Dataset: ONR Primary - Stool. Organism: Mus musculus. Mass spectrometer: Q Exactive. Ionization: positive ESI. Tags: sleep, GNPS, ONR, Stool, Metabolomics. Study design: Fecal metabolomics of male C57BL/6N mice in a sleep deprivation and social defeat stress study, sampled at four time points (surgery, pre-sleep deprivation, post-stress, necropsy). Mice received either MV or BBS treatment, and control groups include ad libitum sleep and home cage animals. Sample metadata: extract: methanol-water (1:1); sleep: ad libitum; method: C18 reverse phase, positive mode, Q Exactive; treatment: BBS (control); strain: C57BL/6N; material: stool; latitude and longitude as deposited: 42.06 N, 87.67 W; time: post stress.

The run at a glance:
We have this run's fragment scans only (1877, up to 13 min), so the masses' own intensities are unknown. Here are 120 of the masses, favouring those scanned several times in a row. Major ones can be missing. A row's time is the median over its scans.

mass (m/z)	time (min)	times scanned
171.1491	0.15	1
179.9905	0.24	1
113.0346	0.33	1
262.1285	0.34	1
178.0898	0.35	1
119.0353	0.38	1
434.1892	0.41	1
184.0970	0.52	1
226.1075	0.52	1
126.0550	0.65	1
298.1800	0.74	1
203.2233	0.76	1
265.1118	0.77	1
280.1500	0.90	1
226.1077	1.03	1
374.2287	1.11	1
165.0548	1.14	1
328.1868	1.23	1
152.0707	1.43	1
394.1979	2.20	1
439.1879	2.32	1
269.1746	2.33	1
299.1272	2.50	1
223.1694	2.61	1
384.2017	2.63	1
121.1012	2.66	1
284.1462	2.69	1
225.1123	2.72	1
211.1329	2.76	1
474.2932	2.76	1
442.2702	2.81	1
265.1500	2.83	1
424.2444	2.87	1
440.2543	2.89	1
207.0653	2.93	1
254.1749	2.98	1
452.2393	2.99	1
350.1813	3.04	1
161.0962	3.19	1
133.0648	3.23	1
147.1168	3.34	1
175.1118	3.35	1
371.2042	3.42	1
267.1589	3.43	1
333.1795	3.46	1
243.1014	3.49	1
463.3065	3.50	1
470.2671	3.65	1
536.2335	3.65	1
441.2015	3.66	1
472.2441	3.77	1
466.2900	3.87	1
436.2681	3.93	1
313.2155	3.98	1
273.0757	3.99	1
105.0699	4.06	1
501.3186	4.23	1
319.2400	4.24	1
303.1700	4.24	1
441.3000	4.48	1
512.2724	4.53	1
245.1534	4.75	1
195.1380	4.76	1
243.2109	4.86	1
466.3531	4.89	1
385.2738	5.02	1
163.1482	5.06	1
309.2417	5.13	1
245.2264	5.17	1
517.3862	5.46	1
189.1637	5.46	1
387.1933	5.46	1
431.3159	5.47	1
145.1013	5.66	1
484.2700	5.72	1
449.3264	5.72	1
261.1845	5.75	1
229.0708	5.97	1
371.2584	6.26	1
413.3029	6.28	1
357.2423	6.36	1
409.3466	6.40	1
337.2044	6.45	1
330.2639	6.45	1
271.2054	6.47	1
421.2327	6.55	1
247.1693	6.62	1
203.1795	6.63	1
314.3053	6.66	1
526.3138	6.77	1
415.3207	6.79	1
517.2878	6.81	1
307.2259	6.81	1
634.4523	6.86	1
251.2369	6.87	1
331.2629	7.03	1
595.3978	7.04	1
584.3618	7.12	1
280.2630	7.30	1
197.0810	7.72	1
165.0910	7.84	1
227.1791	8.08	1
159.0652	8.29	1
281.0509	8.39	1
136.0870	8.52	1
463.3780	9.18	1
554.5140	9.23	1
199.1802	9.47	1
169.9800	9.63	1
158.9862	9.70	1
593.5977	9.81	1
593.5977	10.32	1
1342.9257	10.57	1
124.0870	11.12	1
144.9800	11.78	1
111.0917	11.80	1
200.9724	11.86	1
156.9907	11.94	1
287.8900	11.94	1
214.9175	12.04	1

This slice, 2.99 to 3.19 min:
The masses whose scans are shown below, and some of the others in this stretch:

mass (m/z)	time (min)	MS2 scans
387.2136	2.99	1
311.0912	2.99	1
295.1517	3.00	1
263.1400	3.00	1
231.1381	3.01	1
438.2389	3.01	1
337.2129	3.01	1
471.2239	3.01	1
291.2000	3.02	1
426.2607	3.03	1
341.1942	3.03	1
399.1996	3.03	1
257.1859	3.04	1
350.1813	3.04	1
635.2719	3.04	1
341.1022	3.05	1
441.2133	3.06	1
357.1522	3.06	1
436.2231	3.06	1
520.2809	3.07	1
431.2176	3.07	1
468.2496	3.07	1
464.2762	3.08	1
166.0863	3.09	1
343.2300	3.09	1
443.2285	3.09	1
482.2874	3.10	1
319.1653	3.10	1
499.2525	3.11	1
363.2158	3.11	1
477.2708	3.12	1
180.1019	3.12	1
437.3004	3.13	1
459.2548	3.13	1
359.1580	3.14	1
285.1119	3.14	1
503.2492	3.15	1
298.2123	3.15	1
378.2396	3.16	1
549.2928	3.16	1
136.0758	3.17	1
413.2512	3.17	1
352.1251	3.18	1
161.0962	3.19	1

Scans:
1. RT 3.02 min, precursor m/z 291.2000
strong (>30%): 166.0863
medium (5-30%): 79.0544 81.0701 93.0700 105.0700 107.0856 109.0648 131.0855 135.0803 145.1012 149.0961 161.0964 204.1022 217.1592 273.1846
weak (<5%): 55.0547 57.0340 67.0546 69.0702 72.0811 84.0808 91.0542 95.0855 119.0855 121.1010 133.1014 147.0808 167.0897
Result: Fragments with one fitting formula: 81.0701 C6H9+, 79.0544 C6H7+.

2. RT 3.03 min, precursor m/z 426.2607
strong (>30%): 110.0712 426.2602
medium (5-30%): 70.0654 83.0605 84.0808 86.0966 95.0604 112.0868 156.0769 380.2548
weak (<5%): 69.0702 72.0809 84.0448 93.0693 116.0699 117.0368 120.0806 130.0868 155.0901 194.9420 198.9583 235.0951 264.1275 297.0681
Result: Tentative formulas, best first: C21H36N3O6+ 0.54. The first would be C21H35N3O6 as [M+H]+. If C21H36N3O6+: assigned ions: 380.2548 C20H34N3O4+, 156.0769 C6H10N3O2+, 120.0806 C8H10N+, 116.0699 C5H10NO2+, 112.0868 C5H10N3+, 110.0712 C5H8N3+, 95.0604 C5H7N2+, 86.0966 C5H12N+, 84.0808 C5H10N+, 83.0605 C4H7N2+, 70.0654 C4H8N+. Precursor loses CH2O2 to 380.2548.

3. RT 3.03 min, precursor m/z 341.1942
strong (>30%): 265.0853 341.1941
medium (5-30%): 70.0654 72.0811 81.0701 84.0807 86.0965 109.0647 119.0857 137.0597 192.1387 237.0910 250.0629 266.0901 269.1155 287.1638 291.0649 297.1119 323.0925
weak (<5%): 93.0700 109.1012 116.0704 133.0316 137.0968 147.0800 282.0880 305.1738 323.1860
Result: Precursor loses 3 H2O to 287.1638. Fragments with one fitting formula: 137.0968 C9H13O+, 119.0857 C9H11+, 116.0704 C5H10NO2+, 109.1012 C8H13+, 109.0647 C7H9O+, 93.0700 C7H9+, 86.0965 C5H12N+, 84.0807 C5H10N+, 81.0701 C6H9+, 72.0811 C4H10N+, 70.0654 C4H8N+. Commonly read as 86.0965 (leucine or isoleucine immonium), 84.0807 (lysine or pipecolate immonium), 70.0654 (proline immonium), though other structures fit.

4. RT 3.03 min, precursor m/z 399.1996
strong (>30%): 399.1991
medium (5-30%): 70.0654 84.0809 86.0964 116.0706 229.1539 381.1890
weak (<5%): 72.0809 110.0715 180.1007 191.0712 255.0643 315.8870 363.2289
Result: Precursor loses H2O to 381.1890. Fragments with one fitting formula: 116.0706 C5H10NO2+, 110.0715 C5H8N3+, 86.0964 C5H12N+, 84.0809 C5H10N+, 72.0809 C4H10N+, 70.0654 C4H8N+. Commonly read as 110.0715 (histidine immonium), 86.0964 (leucine or isoleucine immonium), 84.0809 (lysine or pipecolate immonium), though other structures fit.

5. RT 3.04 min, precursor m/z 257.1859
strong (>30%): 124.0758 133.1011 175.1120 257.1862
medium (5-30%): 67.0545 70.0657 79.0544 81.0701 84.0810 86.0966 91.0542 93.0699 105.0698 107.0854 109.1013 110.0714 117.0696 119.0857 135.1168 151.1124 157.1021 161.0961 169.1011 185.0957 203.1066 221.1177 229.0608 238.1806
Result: Ion formula probably C13H25N2O3+. A better scan would help confirm this.
Fragment ions:
67.0545 = C5H7+
70.0657 = C4H8N+
79.0544 = C6H7+
81.0701 = C6H9+
84.0810 = C5H10N+
86.0966 = C5H12N+
91.0542 = C7H7+
93.0699 = C7H9+
105.0698 = C8H9+
107.0854 = C8H11+
109.1013 = C8H13+
117.0696 = C9H9+
119.0857 = C9H11+
124.0758 = C7H10NO+
133.1011 = C10H13+
135.1168 = C10H15+
151.1124 = C10H15O+
157.1021 = C12H13+
161.0961 = C11H13O+
175.1120 = C12H15O+
257.1862 = C13H25N2O3+ (precursor)

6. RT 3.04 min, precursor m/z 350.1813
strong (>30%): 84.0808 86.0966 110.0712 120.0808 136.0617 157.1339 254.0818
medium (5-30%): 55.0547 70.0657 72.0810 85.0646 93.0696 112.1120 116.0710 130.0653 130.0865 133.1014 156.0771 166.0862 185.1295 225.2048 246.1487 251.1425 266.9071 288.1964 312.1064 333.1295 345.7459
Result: Fragments with one fitting formula: 157.1339 C8H17N2O+, 156.0771 C6H10N3O2+, 136.0617 C5H6N5+, 133.1014 C10H13+, 130.0865 C6H12NO2+, 130.0653 C9H8N+, 120.0808 C8H10N+, 116.0710 C5H10NO2+, 112.1120 C7H14N+, 110.0712 C5H8N3+, 93.0696 C7H9+, 86.0966 C5H12N+, 85.0646 C5H9O+, 84.0808 C5H10N+, 72.0810 C4H10N+, 70.0657 C4H8N+, 55.0547 C4H7+. Commonly read as 136.0617 (protonated adenine), 120.0808 (phenylalanine immonium), 110.0712 (histidine immonium), though other structures fit.

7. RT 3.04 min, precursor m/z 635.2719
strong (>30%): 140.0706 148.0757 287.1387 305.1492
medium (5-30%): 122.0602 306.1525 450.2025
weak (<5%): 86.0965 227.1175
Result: Ion formula probably C31H41N2O12+. The selected precursor is its M+2 isotope peak.

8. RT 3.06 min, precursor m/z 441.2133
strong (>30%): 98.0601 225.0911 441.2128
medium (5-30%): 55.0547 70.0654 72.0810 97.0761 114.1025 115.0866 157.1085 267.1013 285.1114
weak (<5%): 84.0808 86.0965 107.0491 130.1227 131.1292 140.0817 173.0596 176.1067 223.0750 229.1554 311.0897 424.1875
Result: C23H29N4O5+; most likely C23H28N4O5 as [M+H]+. No structure assigned.
Fragment ions:
55.0547 = C4H7+
70.0654 = C4H8N+
72.0810 = C4H10N+
84.0808 = C5H10N+
86.0965 = C5H12N+
97.0761 = C5H9N2+
98.0601 = C5H8NO+
114.1025 = C5H12N3+
115.0866 = C5H11N2O+
130.1227 = C7H16NO+
131.1292 = C5H15N4+
140.0817 = C6H10N3O+
157.1085 = C6H13N4O+
173.0596 = C11H9O2+
176.1067 = C11H14NO+
223.0750 = C15H11O2+
225.0911 = C15H13O2+
229.1554 = C11H21N2O3+
267.1013 = C17H15O3+
285.1114 = C17H17O4+
424.1875 = C23H26N3O5+ (loss of NH3)
441.2128 = C23H29N4O5+ (precursor)
Possible structures for C23H28N4O5 [M+H]+ (probability):
N=C(N)NCCCCNC(=O)C1c2cc(CCC(=O)O)ccc2OC1c1ccc(O)cc1 (in silico), p=13%
N=C(N)NCCCCNC(=O)C1C(c2ccc(O)cc2)C(C(=O)O)C1c1ccc(O)cc1 (in silico), p=3%
something else, p=84%

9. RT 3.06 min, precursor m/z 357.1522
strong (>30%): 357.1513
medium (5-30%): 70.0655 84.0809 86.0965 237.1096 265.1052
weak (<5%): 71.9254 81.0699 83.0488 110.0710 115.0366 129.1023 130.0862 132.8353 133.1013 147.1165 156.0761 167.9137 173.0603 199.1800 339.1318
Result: Fragments with one fitting formula: 147.1165 C11H15+, 133.1013 C10H13+, 130.0862 C6H12NO2+, 129.1023 C6H13N2O+, 110.0710 C5H8N3+, 86.0965 C5H12N+, 84.0809 C5H10N+, 81.0699 C6H9+, 70.0655 C4H8N+. Commonly read as 86.0965 (leucine or isoleucine immonium), 84.0809 (lysine or pipecolate immonium), 70.0655 (proline immonium), though other structures fit.

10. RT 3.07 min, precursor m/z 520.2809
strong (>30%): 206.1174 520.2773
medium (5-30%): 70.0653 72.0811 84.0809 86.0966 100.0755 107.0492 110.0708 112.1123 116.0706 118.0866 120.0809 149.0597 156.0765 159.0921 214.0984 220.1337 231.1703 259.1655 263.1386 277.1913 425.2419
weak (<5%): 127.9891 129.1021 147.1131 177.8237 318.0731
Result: Tentative formulas, best first: C30H38N3O5+ 0.32. Fragments with one fitting formula: 159.0921 C10H11N2+, 156.0765 C6H10N3O2+, 120.0809 C8H10N+, 118.0866 C5H12NO2+, 116.0706 C5H10NO2+, 112.1123 C7H14N+, 110.0708 C5H8N3+, 107.0492 C7H7O+, 100.0755 C5H10NO+, 86.0966 C5H12N+, 84.0809 C5H10N+, 72.0811 C4H10N+, 70.0653 C4H8N+. Commonly read as 84.0809 (lysine or pipecolate immonium), though other structures fit.

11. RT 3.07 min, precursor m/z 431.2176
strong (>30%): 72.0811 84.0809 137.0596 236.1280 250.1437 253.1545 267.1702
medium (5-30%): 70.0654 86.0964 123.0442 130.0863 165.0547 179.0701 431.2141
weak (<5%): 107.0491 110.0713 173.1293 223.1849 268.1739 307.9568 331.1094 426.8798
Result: C23H31N2O6+; most likely C23H30N2O6 as [M+H]+. No structure assigned. Class: Phenols.
Fragment ions:
70.0654 = C4H8N+
72.0811 = C4H10N+
84.0809 = C5H10N+
86.0964 = C5H12N+
123.0442 = C7H7O2+
130.0863 = C6H12NO2+
137.0596 = C8H9O2+
165.0547 = C9H9O3+
179.0701 = C10H11O3+
236.1280 = C13H18NO3+
250.1437 = C14H20NO3+
253.1545 = C13H21N2O3+
267.1702 = C14H23N2O3+
431.2141 = C23H31N2O6+ (precursor)
Possible structures for C23H30N2O6 [M+H]+ (probability):
COc1cc(CCC(=O)NCCCCNC(=O)CCc2ccc(O)c(O)c2)ccc1O (in silico), p=20%
COc1ccc(CCC(=O)NCCCCNC(=O)CCc2ccc(O)c(O)c2)cc1O (in silico), p=3%
something else, p=77%

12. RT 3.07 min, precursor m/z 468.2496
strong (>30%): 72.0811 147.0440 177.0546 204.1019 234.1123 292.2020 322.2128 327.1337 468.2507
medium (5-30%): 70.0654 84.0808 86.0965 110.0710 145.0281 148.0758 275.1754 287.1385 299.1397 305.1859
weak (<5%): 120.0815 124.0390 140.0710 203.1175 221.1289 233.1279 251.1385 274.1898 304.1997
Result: C26H34N3O5+; most likely C26H33N3O5 as [M+H]+. No structure assigned.
Fragment ions:
70.0654 = C4H8N+
72.0811 = C4H10N+
84.0808 = C5H10N+
86.0965 = C5H12N+
110.0710 = C5H8N3+
120.0815 = C8H10N+
124.0390 = C6H6NO2+
140.0710 = C7H10NO2+
145.0281 = C9H5O2+
147.0440 = C9H7O2+
148.0758 = C9H10NO+
177.0546 = C10H9O3+
203.1175 = C12H15N2O+
204.1019 = C12H14NO2+
221.1289 = C12H17N2O2+
233.1279 = C13H17N2O2+
234.1123 = C13H16NO3+
251.1385 = C13H19N2O3+
275.1754 = C16H23N2O2+
287.1385 = C16H19N2O3+
292.2020 = C16H26N3O2+
299.1397 = C17H19N2O3+
305.1859 = C17H25N2O3+
322.2128 = C17H28N3O3+
327.1337 = C18H19N2O4+
468.2507 = C26H34N3O5+ (precursor)
Possible structures for C26H33N3O5 [M+H]+ (probability):
COc1cc(C=CC(=O)NCCCN(CCCCN)C(=O)C=Cc2ccc(O)cc2)ccc1O, p=22%
COc1cc(C=CC(=O)N(CCCCN)CCCNC(=O)C=Cc2ccc(O)cc2)ccc1O, p=21%
COc1cc(C=CC(=O)N(CCCN)CCCCNC(=O)C=Cc2ccc(O)cc2)ccc1O, p=5%
COc1cc(C=CC(=O)NCCCCNCCCNC(=O)C=Cc2ccc(O)cc2)ccc1O, p=3%
something else, p=49%

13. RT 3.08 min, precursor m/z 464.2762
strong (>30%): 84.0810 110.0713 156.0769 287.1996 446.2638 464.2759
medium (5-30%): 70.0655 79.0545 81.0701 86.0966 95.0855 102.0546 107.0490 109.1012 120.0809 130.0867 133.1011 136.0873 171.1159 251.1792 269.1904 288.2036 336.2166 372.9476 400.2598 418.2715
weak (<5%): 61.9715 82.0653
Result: Ion formula probably C24H38N3O6+. Another ion of the same compound would help confirm this.
Fragment ions:
70.0655 = C4H8N+
79.0545 = C6H7+
81.0701 = C6H9+
82.0653 = C5H8N+
84.0810 = C5H10N+
86.0966 = C5H12N+
95.0855 = C7H11+
102.0546 = C4H8NO2+
107.0490 = C7H7O+
109.1012 = C8H13+
110.0713 = C5H8N3+
120.0809 = C8H10N+
130.0867 = C6H12NO2+
133.1011 = C10H13+
136.0873 = C7H10N3+
156.0769 = C6H10N3O2+
251.1792 = C19H23+
269.1904 = C19H25O+
336.2166 = C19H30NO4+
400.2598 = C23H34N3O3+ (loss of CH2O2 + H2O)
418.2715 = C23H36N3O4+ (loss of CH2O2)
446.2638 = C24H36N3O5+ (loss of H2O)
464.2759 = C24H38N3O6+ (precursor)

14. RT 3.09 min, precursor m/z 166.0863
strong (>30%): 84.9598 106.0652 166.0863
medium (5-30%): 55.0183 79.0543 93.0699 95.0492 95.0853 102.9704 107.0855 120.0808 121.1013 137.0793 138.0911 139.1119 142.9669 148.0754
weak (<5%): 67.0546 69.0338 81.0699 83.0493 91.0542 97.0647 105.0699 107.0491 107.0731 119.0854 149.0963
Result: C9H12NO2+; most likely C9H11NO2 as [M+H]+. No structure assigned.

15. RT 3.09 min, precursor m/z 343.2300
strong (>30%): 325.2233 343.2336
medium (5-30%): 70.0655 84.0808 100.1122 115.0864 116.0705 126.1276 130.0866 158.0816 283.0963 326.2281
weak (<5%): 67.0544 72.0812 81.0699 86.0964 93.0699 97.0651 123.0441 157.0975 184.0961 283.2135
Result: Fragments with one fitting formula: 130.0866 C6H12NO2+, 126.1276 C8H16N+, 116.0705 C5H10NO2+, 115.0864 C5H11N2O+, 100.1122 C6H14N+, 84.0808 C5H10N+, 70.0655 C4H8N+. Commonly read as 84.0808 (lysine or pipecolate immonium), 70.0655 (proline immonium), though other structures fit.

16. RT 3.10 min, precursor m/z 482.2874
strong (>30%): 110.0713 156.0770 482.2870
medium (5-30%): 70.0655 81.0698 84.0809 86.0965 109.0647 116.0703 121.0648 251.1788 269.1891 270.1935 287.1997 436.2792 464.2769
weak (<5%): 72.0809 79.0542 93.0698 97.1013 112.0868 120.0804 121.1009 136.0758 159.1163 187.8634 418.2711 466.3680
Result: Ion formula probably C24H40N3O7+. A better scan would help confirm this.
Fragment ions:
70.0655 = C4H8N+
72.0809 = C4H10N+
79.0542 = C6H7+
81.0698 = C6H9+
84.0809 = C5H10N+
86.0965 = C5H12N+
93.0698 = C7H9+
97.1013 = C7H13+
109.0647 = C7H9O+
110.0713 = C5H8N3+
112.0868 = C5H10N3+
116.0703 = C5H10NO2+
120.0804 = C8H10N+
121.0648 = C8H9O+
121.1009 = C9H13+
136.0758 = C8H10NO+
156.0770 = C6H10N3O2+
159.1163 = C12H15+
251.1788 = C19H23+
418.2711 = C23H36N3O4+ (loss of CH2O2 + H2O)
436.2792 = C23H38N3O5+ (loss of CH2O2)
464.2769 = C24H38N3O6+ (loss of H2O)
482.2870 = C24H40N3O7+ (precursor)

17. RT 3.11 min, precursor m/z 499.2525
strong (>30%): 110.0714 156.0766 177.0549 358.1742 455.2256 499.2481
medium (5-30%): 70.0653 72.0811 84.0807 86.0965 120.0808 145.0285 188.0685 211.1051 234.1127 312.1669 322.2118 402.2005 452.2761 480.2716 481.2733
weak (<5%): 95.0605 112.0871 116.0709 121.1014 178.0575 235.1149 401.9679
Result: Fragments with one fitting formula: 156.0766 C6H10N3O2+, 121.1014 C9H13+, 120.0808 C8H10N+, 116.0709 C5H10NO2+, 112.0871 C5H10N3+, 110.0714 C5H8N3+, 95.0605 C5H7N2+, 86.0965 C5H12N+, 84.0807 C5H10N+, 72.0811 C4H10N+, 70.0653 C4H8N+. Commonly read as 110.0714 (histidine immonium), 86.0965 (leucine or isoleucine immonium), 70.0653 (proline immonium), though other structures fit.

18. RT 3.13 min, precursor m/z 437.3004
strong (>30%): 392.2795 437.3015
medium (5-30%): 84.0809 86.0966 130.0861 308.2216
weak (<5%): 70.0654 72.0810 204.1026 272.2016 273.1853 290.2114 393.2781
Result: Tentative formulas, best first: C24H41N2O5+ 0.78. If C24H41N2O5+: fragments: 392.2795 C23H38NO4+, 308.2216 C18H30NO3+, 290.2114 C18H28NO2+, 273.1853 C18H25O2+, 130.0861 C6H12NO2+, 86.0966 C5H12N+, 84.0809 C5H10N+, 72.0810 C4H10N+, 70.0654 C4H8N+. Precursor loses CH3NO to 392.2795.

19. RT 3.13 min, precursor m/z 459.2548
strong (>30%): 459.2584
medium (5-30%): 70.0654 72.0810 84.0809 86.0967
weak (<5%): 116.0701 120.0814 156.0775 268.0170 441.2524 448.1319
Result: Tentative formulas, best first: C18H39N2O11+ 0.15. Fragments with one fitting formula: 120.0814 C8H10N+, 116.0701 C5H10NO2+, 86.0967 C5H12N+, 84.0809 C5H10N+, 72.0810 C4H10N+, 70.0654 C4H8N+. Commonly read as 120.0814 (phenylalanine immonium), 86.0967 (leucine or isoleucine immonium), 84.0809 (lysine or pipecolate immonium), though other structures fit.

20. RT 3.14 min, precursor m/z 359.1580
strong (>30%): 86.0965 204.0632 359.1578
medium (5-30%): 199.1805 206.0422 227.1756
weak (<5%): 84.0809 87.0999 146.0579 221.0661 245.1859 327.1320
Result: C17H24N2NaO5+; most likely C17H24N2O5 as [M+Na]+. No structure assigned.
Fragment ions:
84.0809 = C5H10N+
86.0965 = C5H12N+
146.0579 = C7H9NNaO+
204.0632 = C9H11NNaO3+
206.0422 = C8H9NNaO4+
327.1320 = C16H20N2NaO4+ (loss of CH4O)
359.1578 = C17H24N2NaO5+ (precursor)

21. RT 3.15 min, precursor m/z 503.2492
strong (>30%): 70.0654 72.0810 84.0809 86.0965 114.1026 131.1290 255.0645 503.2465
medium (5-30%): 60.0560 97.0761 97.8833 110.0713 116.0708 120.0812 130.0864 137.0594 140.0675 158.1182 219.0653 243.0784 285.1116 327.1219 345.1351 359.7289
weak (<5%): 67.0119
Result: Fragments with one fitting formula: 158.1182 C8H16NO2+, 131.1290 C5H15N4+, 130.0864 C6H12NO2+, 120.0812 C8H10N+, 116.0708 C5H10NO2+, 114.1026 C5H12N3+, 110.0713 C5H8N3+, 97.0761 C5H9N2+, 86.0965 C5H12N+, 84.0809 C5H10N+, 72.0810 C4H10N+, 70.0654 C4H8N+. Commonly read as 86.0965 (leucine or isoleucine immonium), 84.0809 (lysine or pipecolate immonium), 70.0654 (proline immonium), though other structures fit.

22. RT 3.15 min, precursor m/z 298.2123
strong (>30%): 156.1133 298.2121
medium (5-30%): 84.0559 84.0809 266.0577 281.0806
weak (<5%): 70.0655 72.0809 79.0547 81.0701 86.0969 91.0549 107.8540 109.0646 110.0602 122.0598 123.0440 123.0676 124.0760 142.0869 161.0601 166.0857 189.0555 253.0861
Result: [M+H]+ of C15H27N3O3; best candidate, uncertain: CC(C)=CCCC(C(=O)O)C1CN(CCCCO)C(N)=N1.
Fragment ions:
70.0655 = C4H8N+
84.0559 = C3H6N3+
84.0809 = C5H10N+
86.0969 = C5H12N+
91.0549 = C7H7+
123.0440 = C7H7O2+
124.0760 = C7H10NO+
156.1133 = C7H14N3O+
161.0601 = C10H9O2+
298.2121 = C15H28N3O3+ (precursor)
Possible structures for C15H27N3O3 [M+H]+ (probability):
CC(C)=CCCC(C(=O)O)C1CN(CCCCO)C(N)=N1, p=54%
something else, p=46%

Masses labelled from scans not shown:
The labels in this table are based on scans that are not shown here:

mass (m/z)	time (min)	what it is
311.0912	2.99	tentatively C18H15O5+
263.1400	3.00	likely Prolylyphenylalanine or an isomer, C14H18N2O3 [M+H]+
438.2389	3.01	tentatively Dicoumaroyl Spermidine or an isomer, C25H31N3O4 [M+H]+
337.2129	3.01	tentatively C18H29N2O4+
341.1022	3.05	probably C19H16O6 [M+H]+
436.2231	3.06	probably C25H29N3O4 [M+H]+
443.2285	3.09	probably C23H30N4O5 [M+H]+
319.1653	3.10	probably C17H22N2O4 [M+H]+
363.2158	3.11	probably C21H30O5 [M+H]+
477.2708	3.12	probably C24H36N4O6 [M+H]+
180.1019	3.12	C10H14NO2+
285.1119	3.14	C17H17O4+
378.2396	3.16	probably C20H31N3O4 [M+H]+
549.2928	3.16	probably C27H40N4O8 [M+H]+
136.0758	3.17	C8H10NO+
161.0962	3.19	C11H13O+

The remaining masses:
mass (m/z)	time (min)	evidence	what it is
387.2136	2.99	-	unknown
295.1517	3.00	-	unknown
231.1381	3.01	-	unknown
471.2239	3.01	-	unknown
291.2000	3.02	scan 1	unknown
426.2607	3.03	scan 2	unknown
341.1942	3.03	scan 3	unknown
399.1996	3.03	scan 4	unknown
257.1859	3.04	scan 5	tentatively C13H25N2O3+
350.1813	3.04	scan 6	unknown
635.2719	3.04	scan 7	perhaps an isotope peak of C31H41N2O12+
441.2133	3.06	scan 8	probably C23H28N4O5 [M+H]+
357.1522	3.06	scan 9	unknown
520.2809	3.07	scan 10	unknown
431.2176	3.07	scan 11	probably C23H30N2O6 [M+H]+
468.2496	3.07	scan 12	probably C26H33N3O5 [M+H]+
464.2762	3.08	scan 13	tentatively C24H38N3O6+
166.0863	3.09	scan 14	probably C9H11NO2 [M+H]+
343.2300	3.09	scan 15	unknown
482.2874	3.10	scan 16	tentatively C24H40N3O7+
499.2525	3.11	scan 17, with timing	probably [M+Na]+ of the molecule that gives 477.2708 (C24H36N4O6)
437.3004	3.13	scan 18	unknown
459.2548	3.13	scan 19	unknown
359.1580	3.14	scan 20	probably C17H24N2O5 [M+Na]+
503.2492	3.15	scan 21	unknown
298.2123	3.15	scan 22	tentatively CC(C)=CCCC(C(=O)O)C1CN(CCCCO)C(N)=N1, C15H27N3O3 [M+H]+
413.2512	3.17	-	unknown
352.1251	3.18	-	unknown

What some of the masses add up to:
- At 3.12 min, 2 masses probably come from one molecule, C24H36N4O6: 477.2708 [M+H]+ and 499.2525 [M+Na]+.